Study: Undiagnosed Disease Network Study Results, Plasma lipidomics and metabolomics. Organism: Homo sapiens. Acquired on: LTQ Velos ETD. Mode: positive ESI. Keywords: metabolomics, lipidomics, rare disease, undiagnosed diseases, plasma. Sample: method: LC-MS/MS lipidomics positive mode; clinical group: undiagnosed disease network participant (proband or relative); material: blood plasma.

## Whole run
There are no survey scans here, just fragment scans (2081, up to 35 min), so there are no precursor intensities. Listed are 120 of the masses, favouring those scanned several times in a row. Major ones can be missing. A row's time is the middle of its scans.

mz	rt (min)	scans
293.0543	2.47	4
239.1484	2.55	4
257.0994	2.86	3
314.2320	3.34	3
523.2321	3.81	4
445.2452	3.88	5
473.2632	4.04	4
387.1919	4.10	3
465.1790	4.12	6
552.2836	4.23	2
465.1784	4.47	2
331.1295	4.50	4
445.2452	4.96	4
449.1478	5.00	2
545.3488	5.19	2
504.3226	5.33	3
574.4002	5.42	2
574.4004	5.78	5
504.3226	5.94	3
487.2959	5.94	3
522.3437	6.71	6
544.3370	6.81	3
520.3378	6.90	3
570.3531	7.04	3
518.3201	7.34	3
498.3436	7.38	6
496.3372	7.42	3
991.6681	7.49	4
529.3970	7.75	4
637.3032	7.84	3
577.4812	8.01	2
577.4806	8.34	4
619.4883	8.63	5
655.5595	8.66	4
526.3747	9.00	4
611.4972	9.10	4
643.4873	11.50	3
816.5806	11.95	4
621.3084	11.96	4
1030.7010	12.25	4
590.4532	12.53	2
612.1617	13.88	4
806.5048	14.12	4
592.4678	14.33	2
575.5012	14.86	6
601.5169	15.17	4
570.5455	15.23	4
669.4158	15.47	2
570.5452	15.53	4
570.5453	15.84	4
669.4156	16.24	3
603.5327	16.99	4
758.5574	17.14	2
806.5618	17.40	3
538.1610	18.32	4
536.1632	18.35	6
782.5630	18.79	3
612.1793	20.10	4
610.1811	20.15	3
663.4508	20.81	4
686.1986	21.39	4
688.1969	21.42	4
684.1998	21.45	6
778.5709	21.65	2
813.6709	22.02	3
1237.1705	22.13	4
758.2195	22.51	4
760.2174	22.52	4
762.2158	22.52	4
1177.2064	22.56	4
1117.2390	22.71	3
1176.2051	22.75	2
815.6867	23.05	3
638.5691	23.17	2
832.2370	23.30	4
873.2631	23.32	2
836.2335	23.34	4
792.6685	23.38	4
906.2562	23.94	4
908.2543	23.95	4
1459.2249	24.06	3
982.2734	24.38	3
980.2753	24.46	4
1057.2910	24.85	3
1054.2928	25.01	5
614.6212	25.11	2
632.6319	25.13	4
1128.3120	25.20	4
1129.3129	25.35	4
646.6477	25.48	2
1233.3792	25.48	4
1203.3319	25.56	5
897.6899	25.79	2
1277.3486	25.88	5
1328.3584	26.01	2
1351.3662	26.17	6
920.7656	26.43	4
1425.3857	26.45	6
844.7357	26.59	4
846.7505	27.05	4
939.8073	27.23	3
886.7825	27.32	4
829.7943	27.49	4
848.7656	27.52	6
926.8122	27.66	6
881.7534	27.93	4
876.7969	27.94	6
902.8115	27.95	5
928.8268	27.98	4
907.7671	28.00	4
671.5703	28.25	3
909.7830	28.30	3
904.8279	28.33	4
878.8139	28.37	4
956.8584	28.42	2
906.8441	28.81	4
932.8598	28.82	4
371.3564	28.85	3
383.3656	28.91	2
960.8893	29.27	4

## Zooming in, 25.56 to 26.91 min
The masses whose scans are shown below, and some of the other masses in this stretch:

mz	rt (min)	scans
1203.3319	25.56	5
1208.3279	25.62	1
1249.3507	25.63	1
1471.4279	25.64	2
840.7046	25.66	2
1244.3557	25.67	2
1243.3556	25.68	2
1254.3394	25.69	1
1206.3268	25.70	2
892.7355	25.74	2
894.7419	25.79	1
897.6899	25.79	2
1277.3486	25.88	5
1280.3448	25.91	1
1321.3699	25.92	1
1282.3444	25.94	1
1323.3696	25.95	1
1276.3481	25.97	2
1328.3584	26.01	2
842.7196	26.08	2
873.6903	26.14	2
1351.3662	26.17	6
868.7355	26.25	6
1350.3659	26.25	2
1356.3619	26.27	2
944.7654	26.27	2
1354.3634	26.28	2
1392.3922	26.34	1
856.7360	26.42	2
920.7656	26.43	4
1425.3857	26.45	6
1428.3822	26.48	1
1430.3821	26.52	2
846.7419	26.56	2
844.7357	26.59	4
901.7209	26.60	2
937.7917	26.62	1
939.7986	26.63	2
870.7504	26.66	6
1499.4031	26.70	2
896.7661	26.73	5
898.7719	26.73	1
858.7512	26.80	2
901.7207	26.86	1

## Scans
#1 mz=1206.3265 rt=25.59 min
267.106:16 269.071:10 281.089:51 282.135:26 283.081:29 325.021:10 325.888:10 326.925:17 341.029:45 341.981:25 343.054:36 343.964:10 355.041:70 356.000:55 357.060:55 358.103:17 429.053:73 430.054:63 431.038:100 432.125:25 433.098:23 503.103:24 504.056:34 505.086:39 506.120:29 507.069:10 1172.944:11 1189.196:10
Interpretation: Likely siloxane background ion. A better scan would help confirm this.

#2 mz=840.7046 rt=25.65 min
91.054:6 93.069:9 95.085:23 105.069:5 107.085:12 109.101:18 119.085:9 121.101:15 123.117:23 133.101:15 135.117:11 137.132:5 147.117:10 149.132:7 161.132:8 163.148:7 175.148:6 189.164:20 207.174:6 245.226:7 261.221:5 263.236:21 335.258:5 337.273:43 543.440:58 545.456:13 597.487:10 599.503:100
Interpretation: Level 3: TG 50:6 | C53H90O6 | [M+NH4]+.
Peaks: m/z 599.503 C39H67O4+ | m/z 597.487 C39H65O4+ | m/z 545.456 C35H61O4+ | m/z 543.440 C35H59O4+ | m/z 337.273 C21H37O3+ | m/z 335.258 C21H35O3+ | m/z 263.236 C18H31O+ | m/z 261.221 C18H29O+ | m/z 245.226 C18H29+ | m/z 207.174 C14H23O+ | m/z 189.164 C14H21+ | m/z 175.148 C13H19+ | m/z 163.148 C12H19+ | m/z 161.132 C12H17+ | m/z 149.132 C11H17+ | m/z 147.117 C11H15+ | m/z 137.132 C10H17+ | m/z 135.117 C10H15+ | m/z 133.101 C10H13+ | m/z 123.117 C9H15+ | m/z 121.101 C9H13+ | m/z 119.085 C9H11+ | m/z 109.101 C8H13+ | m/z 107.085 C8H11+ | m/z 105.069 C8H9+ | m/z 95.085 C7H11+ | m/z 93.069 C7H9+ | m/z 91.054 C7H7+

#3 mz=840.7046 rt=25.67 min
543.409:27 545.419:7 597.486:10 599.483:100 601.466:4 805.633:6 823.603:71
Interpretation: Tentative composition C53H94NO6+. Some main peaks are unassigned, so the spectrum may be mixed.

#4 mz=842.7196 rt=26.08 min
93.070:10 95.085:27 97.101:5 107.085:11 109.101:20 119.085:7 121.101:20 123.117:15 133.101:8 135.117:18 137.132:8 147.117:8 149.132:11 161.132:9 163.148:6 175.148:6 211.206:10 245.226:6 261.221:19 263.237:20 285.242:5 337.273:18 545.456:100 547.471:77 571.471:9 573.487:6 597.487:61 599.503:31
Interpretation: Level 3: TG 50:5 | C53H92O6 | [M+NH4]+.
Peaks: m/z 599.503 C39H67O4+ | m/z 597.487 C39H65O4+ | m/z 573.487 C37H65O4+ | m/z 571.471 C37H63O4+ | m/z 547.471 C35H63O4+ | m/z 545.456 C35H61O4+ | m/z 337.273 C21H37O3+ | m/z 285.242 C17H33O3+ | m/z 263.237 C18H31O+ | m/z 261.221 C18H29O+ | m/z 245.226 C18H29+ | m/z 211.206 C14H27O+ | m/z 175.148 C13H19+ | m/z 163.148 C12H19+ | m/z 161.132 C12H17+ | m/z 149.132 C11H17+ | m/z 147.117 C11H15+ | m/z 137.132 C10H17+ | m/z 135.117 C10H15+ | m/z 133.101 C10H13+ | m/z 123.117 C9H15+ | m/z 121.101 C9H13+ | m/z 119.085 C9H11+ | m/z 109.101 C8H13+ | m/z 107.085 C8H11+ | m/z 97.101 C7H13+ | m/z 95.085 C7H11+ | m/z 93.070 C7H9+

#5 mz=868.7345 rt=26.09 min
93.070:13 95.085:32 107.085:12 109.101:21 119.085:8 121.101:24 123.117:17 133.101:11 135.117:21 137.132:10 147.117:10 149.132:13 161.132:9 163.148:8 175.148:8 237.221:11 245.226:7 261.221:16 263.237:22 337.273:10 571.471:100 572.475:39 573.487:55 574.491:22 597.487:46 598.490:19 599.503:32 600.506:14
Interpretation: Lipid: TG 52:6 (C55H94O6, [M+NH4]+).
Peaks: m/z 599.503 C39H67O4+ | m/z 597.487 C39H65O4+ | m/z 573.487 C37H65O4+ | m/z 571.471 C37H63O4+ | m/z 337.273 C21H37O3+ | m/z 263.237 C18H31O+ | m/z 261.221 C18H29O+ | m/z 245.226 C18H29+ | m/z 237.221 C16H29O+ | m/z 175.148 C13H19+ | m/z 163.148 C12H19+ | m/z 161.132 C12H17+ | m/z 149.132 C11H17+ | m/z 147.117 C11H15+ | m/z 137.132 C10H17+ | m/z 135.117 C10H15+ | m/z 133.101 C10H13+ | m/z 123.117 C9H15+ | m/z 121.101 C9H13+ | m/z 119.085 C9H11+ | m/z 109.101 C8H13+ | m/z 107.085 C8H11+ | m/z 95.085 C7H11+ | m/z 93.070 C7H9+

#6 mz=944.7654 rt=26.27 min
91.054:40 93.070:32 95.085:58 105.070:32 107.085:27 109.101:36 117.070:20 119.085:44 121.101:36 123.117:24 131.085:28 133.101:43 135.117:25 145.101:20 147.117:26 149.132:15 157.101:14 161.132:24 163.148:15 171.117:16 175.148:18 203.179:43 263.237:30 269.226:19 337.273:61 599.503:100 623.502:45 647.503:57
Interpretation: Lipid: TG 58:10 (C61H98O6, [M+NH4]+).
Peaks: m/z 647.503 C43H67O4+ | m/z 623.502 C41H67O4+ | m/z 599.503 C39H67O4+ | m/z 337.273 C21H37O3+ | m/z 269.226 C20H29+ | m/z 263.237 C18H31O+ | m/z 203.179 C15H23+ | m/z 175.148 C13H19+ | m/z 171.117 C13H15+ | m/z 163.148 C12H19+ | m/z 161.132 C12H17+ | m/z 157.101 C12H13+ | m/z 149.132 C11H17+ | m/z 147.117 C11H15+ | m/z 145.101 C11H13+ | m/z 135.117 C10H15+ | m/z 133.101 C10H13+ | m/z 131.085 C10H11+ | m/z 123.117 C9H15+ | m/z 121.101 C9H13+ | m/z 119.085 C9H11+ | m/z 117.070 C9H9+ | m/z 109.101 C8H13+ | m/z 107.085 C8H11+ | m/z 105.070 C8H9+ | m/z 95.085 C7H11+ | m/z 93.070 C7H9+ | m/z 91.054 C7H7+

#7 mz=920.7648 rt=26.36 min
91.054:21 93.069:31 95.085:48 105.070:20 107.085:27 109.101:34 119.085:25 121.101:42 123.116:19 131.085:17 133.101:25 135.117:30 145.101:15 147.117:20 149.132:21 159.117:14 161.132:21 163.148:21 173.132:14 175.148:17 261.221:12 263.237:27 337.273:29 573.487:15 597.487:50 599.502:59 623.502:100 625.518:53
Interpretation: Level 3: TG 56:8 | C59H98O6 | [M+NH4]+.
Peaks: m/z 625.518 C41H69O4+ | m/z 623.502 C41H67O4+ | m/z 599.502 C39H67O4+ | m/z 597.487 C39H65O4+ | m/z 573.487 C37H65O4+ | m/z 337.273 C21H37O3+ | m/z 263.237 C18H31O+ | m/z 261.221 C18H29O+ | m/z 175.148 C13H19+ | m/z 173.132 C13H17+ | m/z 163.148 C12H19+ | m/z 161.132 C12H17+ | m/z 159.117 C12H15+ | m/z 149.132 C11H17+ | m/z 147.117 C11H15+ | m/z 145.101 C11H13+ | m/z 135.117 C10H15+ | m/z 133.101 C10H13+ | m/z 131.085 C10H11+ | m/z 123.116 C9H15+ | m/z 121.101 C9H13+ | m/z 119.085 C9H11+ | m/z 109.101 C8H13+ | m/z 107.085 C8H11+ | m/z 105.070 C8H9+ | m/z 95.085 C7H11+ | m/z 93.069 C7H9+ | m/z 91.054 C7H7+

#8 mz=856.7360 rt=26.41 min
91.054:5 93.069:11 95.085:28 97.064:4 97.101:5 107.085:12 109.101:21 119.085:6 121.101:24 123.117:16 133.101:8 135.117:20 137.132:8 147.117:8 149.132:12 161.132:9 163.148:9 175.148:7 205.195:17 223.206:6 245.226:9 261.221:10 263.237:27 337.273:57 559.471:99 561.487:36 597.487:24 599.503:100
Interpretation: Lipid: TG 51:5 (C54H94O6, [M+NH4]+).
Peaks: m/z 599.503 C39H67O4+ | m/z 597.487 C39H65O4+ | m/z 561.487 C36H65O4+ | m/z 559.471 C36H63O4+ | m/z 337.273 C21H37O3+ | m/z 263.237 C18H31O+ | m/z 261.221 C18H29O+ | m/z 245.226 C18H29+ | m/z 223.206 C15H27O+ | m/z 205.195 C15H25+ | m/z 175.148 C13H19+ | m/z 163.148 C12H19+ | m/z 161.132 C12H17+ | m/z 149.132 C11H17+ | m/z 147.117 C11H15+ | m/z 137.132 C10H17+ | m/z 135.117 C10H15+ | m/z 133.101 C10H13+ | m/z 123.117 C9H15+ | m/z 121.101 C9H13+ | m/z 119.085 C9H11+ | m/z 109.101 C8H13+ | m/z 107.085 C8H11+ | m/z 97.101 C7H13+ | m/z 97.064 C6H9O+ | m/z 95.085 C7H11+ | m/z 93.069 C7H9+ | m/z 91.054 C7H7+

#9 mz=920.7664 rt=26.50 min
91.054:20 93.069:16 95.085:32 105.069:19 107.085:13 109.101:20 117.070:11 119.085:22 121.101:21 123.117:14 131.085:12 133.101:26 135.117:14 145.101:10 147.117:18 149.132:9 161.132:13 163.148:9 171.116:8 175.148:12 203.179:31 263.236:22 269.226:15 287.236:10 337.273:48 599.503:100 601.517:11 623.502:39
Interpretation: [M+NH4]+ of TG 56:8, C59H98O6 (rule-based lipid annotation).
Peaks: m/z 623.502 C41H67O4+ | m/z 601.517 C39H69O4+ | m/z 599.503 C39H67O4+ | m/z 337.273 C21H37O3+ | m/z 287.236 C20H31O+ | m/z 269.226 C20H29+ | m/z 263.236 C18H31O+ | m/z 203.179 C15H23+ | m/z 175.148 C13H19+ | m/z 171.116 C13H15+ | m/z 163.148 C12H19+ | m/z 161.132 C12H17+ | m/z 149.132 C11H17+ | m/z 147.117 C11H15+ | m/z 145.101 C11H13+ | m/z 135.117 C10H15+ | m/z 133.101 C10H13+ | m/z 131.085 C10H11+ | m/z 123.117 C9H15+ | m/z 121.101 C9H13+ | m/z 119.085 C9H11+ | m/z 117.070 C9H9+ | m/z 109.101 C8H13+ | m/z 107.085 C8H11+ | m/z 105.069 C8H9+ | m/z 95.085 C7H11+ | m/z 93.069 C7H9+ | m/z 91.054 C7H7+

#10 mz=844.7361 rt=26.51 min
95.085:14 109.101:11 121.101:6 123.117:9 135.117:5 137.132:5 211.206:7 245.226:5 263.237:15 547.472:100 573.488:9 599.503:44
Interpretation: Lipid: TG 50:4 (C53H94O6, [M+NH4]+).
Peaks: m/z 599.503 C39H67O4+ | m/z 573.488 C37H65O4+ | m/z 547.472 C35H63O4+ | m/z 263.237 C18H31O+ | m/z 245.226 C18H29+ | m/z 211.206 C14H27O+ | m/z 137.132 C10H17+ | m/z 135.117 C10H15+ | m/z 123.117 C9H15+ | m/z 121.101 C9H13+ | m/z 109.101 C8H13+ | m/z 95.085 C7H11+

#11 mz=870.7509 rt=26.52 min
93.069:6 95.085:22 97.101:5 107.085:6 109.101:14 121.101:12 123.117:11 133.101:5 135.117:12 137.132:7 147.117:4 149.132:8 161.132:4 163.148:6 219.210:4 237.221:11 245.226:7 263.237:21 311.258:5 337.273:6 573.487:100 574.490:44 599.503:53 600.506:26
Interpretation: triacylglycerol; TG 52:5; C55H96O6; [M+NH4]+.
Peaks: m/z 599.503 C39H67O4+ | m/z 573.487 C37H65O4+ | m/z 337.273 C21H37O3+ | m/z 311.258 C19H35O3+ | m/z 263.237 C18H31O+ | m/z 245.226 C18H29+ | m/z 237.221 C16H29O+ | m/z 219.210 C16H27+ | m/z 163.148 C12H19+ | m/z 161.132 C12H17+ | m/z 149.132 C11H17+ | m/z 147.117 C11H15+ | m/z 137.132 C10H17+ | m/z 135.117 C10H15+ | m/z 133.101 C10H13+ | m/z 123.117 C9H15+ | m/z 121.101 C9H13+ | m/z 109.101 C8H13+ | m/z 107.085 C8H11+ | m/z 97.101 C7H13+ | m/z 95.085 C7H11+ | m/z 93.069 C7H9+

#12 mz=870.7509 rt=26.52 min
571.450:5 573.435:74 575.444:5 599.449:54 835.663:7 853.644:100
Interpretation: Composition C55H100NO6+; not identified further. A better scan would help confirm this.

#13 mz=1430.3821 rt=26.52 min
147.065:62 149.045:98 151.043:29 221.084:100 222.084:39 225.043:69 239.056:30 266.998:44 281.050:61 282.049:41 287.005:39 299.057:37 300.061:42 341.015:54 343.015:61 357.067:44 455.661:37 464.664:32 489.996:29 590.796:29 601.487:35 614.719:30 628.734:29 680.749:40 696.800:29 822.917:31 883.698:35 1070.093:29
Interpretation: Likely siloxane background ion. A better scan would help confirm this.

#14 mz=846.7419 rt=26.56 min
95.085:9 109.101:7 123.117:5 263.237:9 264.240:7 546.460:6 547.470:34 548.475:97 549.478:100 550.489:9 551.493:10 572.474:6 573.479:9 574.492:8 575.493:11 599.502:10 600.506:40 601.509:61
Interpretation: Composition C53H98NO6+; not identified further. The selected precursor is its M+2 isotope peak.

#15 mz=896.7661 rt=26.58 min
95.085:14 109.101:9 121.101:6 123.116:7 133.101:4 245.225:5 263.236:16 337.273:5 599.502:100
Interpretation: triacylglycerol; TG 54:6; C57H98O6; [M+NH4]+.
Peaks: m/z 599.502 C39H67O4+ | m/z 337.273 C21H37O3+ | m/z 263.236 C18H31O+ | m/z 245.225 C18H29+ | m/z 133.101 C10H13+ | m/z 123.116 C9H15+ | m/z 121.101 C9H13+ | m/z 109.101 C8H13+ | m/z 95.085 C7H11+

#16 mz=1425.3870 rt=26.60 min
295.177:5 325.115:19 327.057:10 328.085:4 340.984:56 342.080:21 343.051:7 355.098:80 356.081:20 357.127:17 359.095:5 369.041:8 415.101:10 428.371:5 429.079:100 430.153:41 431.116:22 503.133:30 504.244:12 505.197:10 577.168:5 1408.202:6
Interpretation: Likely siloxane background ion. A better scan would help confirm this.

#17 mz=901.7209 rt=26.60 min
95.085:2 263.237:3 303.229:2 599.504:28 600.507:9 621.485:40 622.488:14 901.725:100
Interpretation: Tentative composition C57H98NaO6+.
Peaks: m/z 901.725 C57H98NaO6+ precursor | m/z 599.504 C39H67O4+ | m/z 303.229 C18H32NaO2+ | m/z 263.237 C18H31O+ | m/z 95.085 C7H11+

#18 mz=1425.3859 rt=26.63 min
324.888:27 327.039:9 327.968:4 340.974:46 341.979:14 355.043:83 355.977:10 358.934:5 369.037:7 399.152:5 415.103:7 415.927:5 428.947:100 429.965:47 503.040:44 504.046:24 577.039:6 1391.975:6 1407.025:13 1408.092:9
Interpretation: Likely siloxane background ion. A better scan would help confirm this.

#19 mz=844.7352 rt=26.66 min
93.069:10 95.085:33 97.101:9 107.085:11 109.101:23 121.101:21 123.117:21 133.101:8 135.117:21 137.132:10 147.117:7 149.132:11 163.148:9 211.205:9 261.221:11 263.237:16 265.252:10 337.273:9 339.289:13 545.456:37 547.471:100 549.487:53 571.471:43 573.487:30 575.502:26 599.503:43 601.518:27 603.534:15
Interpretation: [M+NH4]+ of TG 50:4, C53H94O6 (rule-based lipid annotation).
Peaks: m/z 603.534 C39H71O4+ | m/z 601.518 C39H69O4+ | m/z 599.503 C39H67O4+ | m/z 575.502 C37H67O4+ | m/z 573.487 C37H65O4+ | m/z 571.471 C37H63O4+ | m/z 549.487 C35H65O4+ | m/z 547.471 C35H63O4+ | m/z 545.456 C35H61O4+ | m/z 339.289 C21H39O3+ | m/z 337.273 C21H37O3+ | m/z 265.252 C18H33O+ | m/z 263.237 C18H31O+ | m/z 261.221 C18H29O+ | m/z 211.205 C14H27O+ | m/z 163.148 C12H19+ | m/z 149.132 C11H17+ | m/z 147.117 C11H15+ | m/z 137.132 C10H17+ | m/z 135.117 C10H15+ | m/z 133.101 C10H13+ | m/z 123.117 C9H15+ | m/z 121.101 C9H13+ | m/z 109.101 C8H13+ | m/z 107.085 C8H11+ | m/z 97.101 C7H13+ | m/z 95.085 C7H11+ | m/z 93.069 C7H9+

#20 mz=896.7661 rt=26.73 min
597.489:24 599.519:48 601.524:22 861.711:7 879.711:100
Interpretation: Composition C57H102NO6+; not identified further. Some main peaks are unassigned, so the spectrum may be mixed.

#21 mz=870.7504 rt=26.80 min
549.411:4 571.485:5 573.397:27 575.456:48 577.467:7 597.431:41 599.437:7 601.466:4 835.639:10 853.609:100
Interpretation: Tentative composition C55H100NO6+. Some main peaks are unassigned, so the spectrum may be mixed.

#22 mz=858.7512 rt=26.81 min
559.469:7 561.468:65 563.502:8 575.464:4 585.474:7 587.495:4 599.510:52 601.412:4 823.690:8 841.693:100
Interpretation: Composition C54H100NO6+; not identified further. Some main peaks are unassigned, so the spectrum may be mixed.

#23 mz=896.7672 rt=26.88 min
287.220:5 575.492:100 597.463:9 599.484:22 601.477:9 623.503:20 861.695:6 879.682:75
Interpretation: Composition C57H102NO6+; not identified further.
Peaks: m/z 623.503 C41H67O4+ | m/z 575.492 C36H65NO4+• | m/z 287.220 C16H31O4+

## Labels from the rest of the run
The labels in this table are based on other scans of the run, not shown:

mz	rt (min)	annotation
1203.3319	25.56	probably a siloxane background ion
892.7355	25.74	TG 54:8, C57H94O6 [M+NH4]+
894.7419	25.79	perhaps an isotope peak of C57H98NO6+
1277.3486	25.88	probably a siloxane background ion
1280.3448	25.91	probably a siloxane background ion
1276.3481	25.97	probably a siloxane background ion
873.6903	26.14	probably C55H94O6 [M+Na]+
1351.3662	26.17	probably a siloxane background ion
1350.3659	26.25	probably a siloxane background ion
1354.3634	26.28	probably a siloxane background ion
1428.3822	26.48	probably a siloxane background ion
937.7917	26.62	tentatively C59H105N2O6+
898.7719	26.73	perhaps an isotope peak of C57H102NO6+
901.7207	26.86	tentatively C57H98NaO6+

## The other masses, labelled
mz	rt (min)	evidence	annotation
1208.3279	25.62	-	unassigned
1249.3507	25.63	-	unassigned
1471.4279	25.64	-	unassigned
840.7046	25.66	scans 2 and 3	TG 50:6, C53H90O6 [M+NH4]+
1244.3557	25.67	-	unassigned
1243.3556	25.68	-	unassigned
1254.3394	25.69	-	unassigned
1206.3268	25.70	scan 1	probably a siloxane background ion
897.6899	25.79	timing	probably [M+Na]+ of the molecule that gives 892.7355 (TG 54:8)
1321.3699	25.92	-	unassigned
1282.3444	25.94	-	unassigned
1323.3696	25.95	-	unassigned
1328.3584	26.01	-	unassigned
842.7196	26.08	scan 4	TG 50:5, C53H92O6 [M+NH4]+
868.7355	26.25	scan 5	TG 52:6, C55H94O6 [M+NH4]+
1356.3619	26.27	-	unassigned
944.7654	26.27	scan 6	TG 58:10, C61H98O6 [M+NH4]+
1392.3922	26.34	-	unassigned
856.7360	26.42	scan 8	TG 51:5, C54H94O6 [M+NH4]+
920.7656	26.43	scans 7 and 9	TG 56:8, C59H98O6 [M+NH4]+
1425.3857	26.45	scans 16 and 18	probably a siloxane background ion
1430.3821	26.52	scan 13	probably a siloxane background ion
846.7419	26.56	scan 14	perhaps an isotope peak of C53H98NO6+
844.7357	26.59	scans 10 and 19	TG 50:4, C53H94O6 [M+NH4]+
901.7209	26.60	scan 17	tentatively C57H98NaO6+
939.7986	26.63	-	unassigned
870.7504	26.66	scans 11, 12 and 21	TG 52:5, C55H96O6 [M+NH4]+
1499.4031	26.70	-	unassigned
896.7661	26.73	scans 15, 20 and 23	TG 54:6, C57H98O6 [M+NH4]+
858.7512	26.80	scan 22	probably C54H100NO6+ (the spectrum may be mixed)

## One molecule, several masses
- At 25.74 min, 2 masses probably come from one molecule, TG 54:8 (C57H94O6): 892.7355 [M+NH4]+ and 897.6899 [M+Na]+.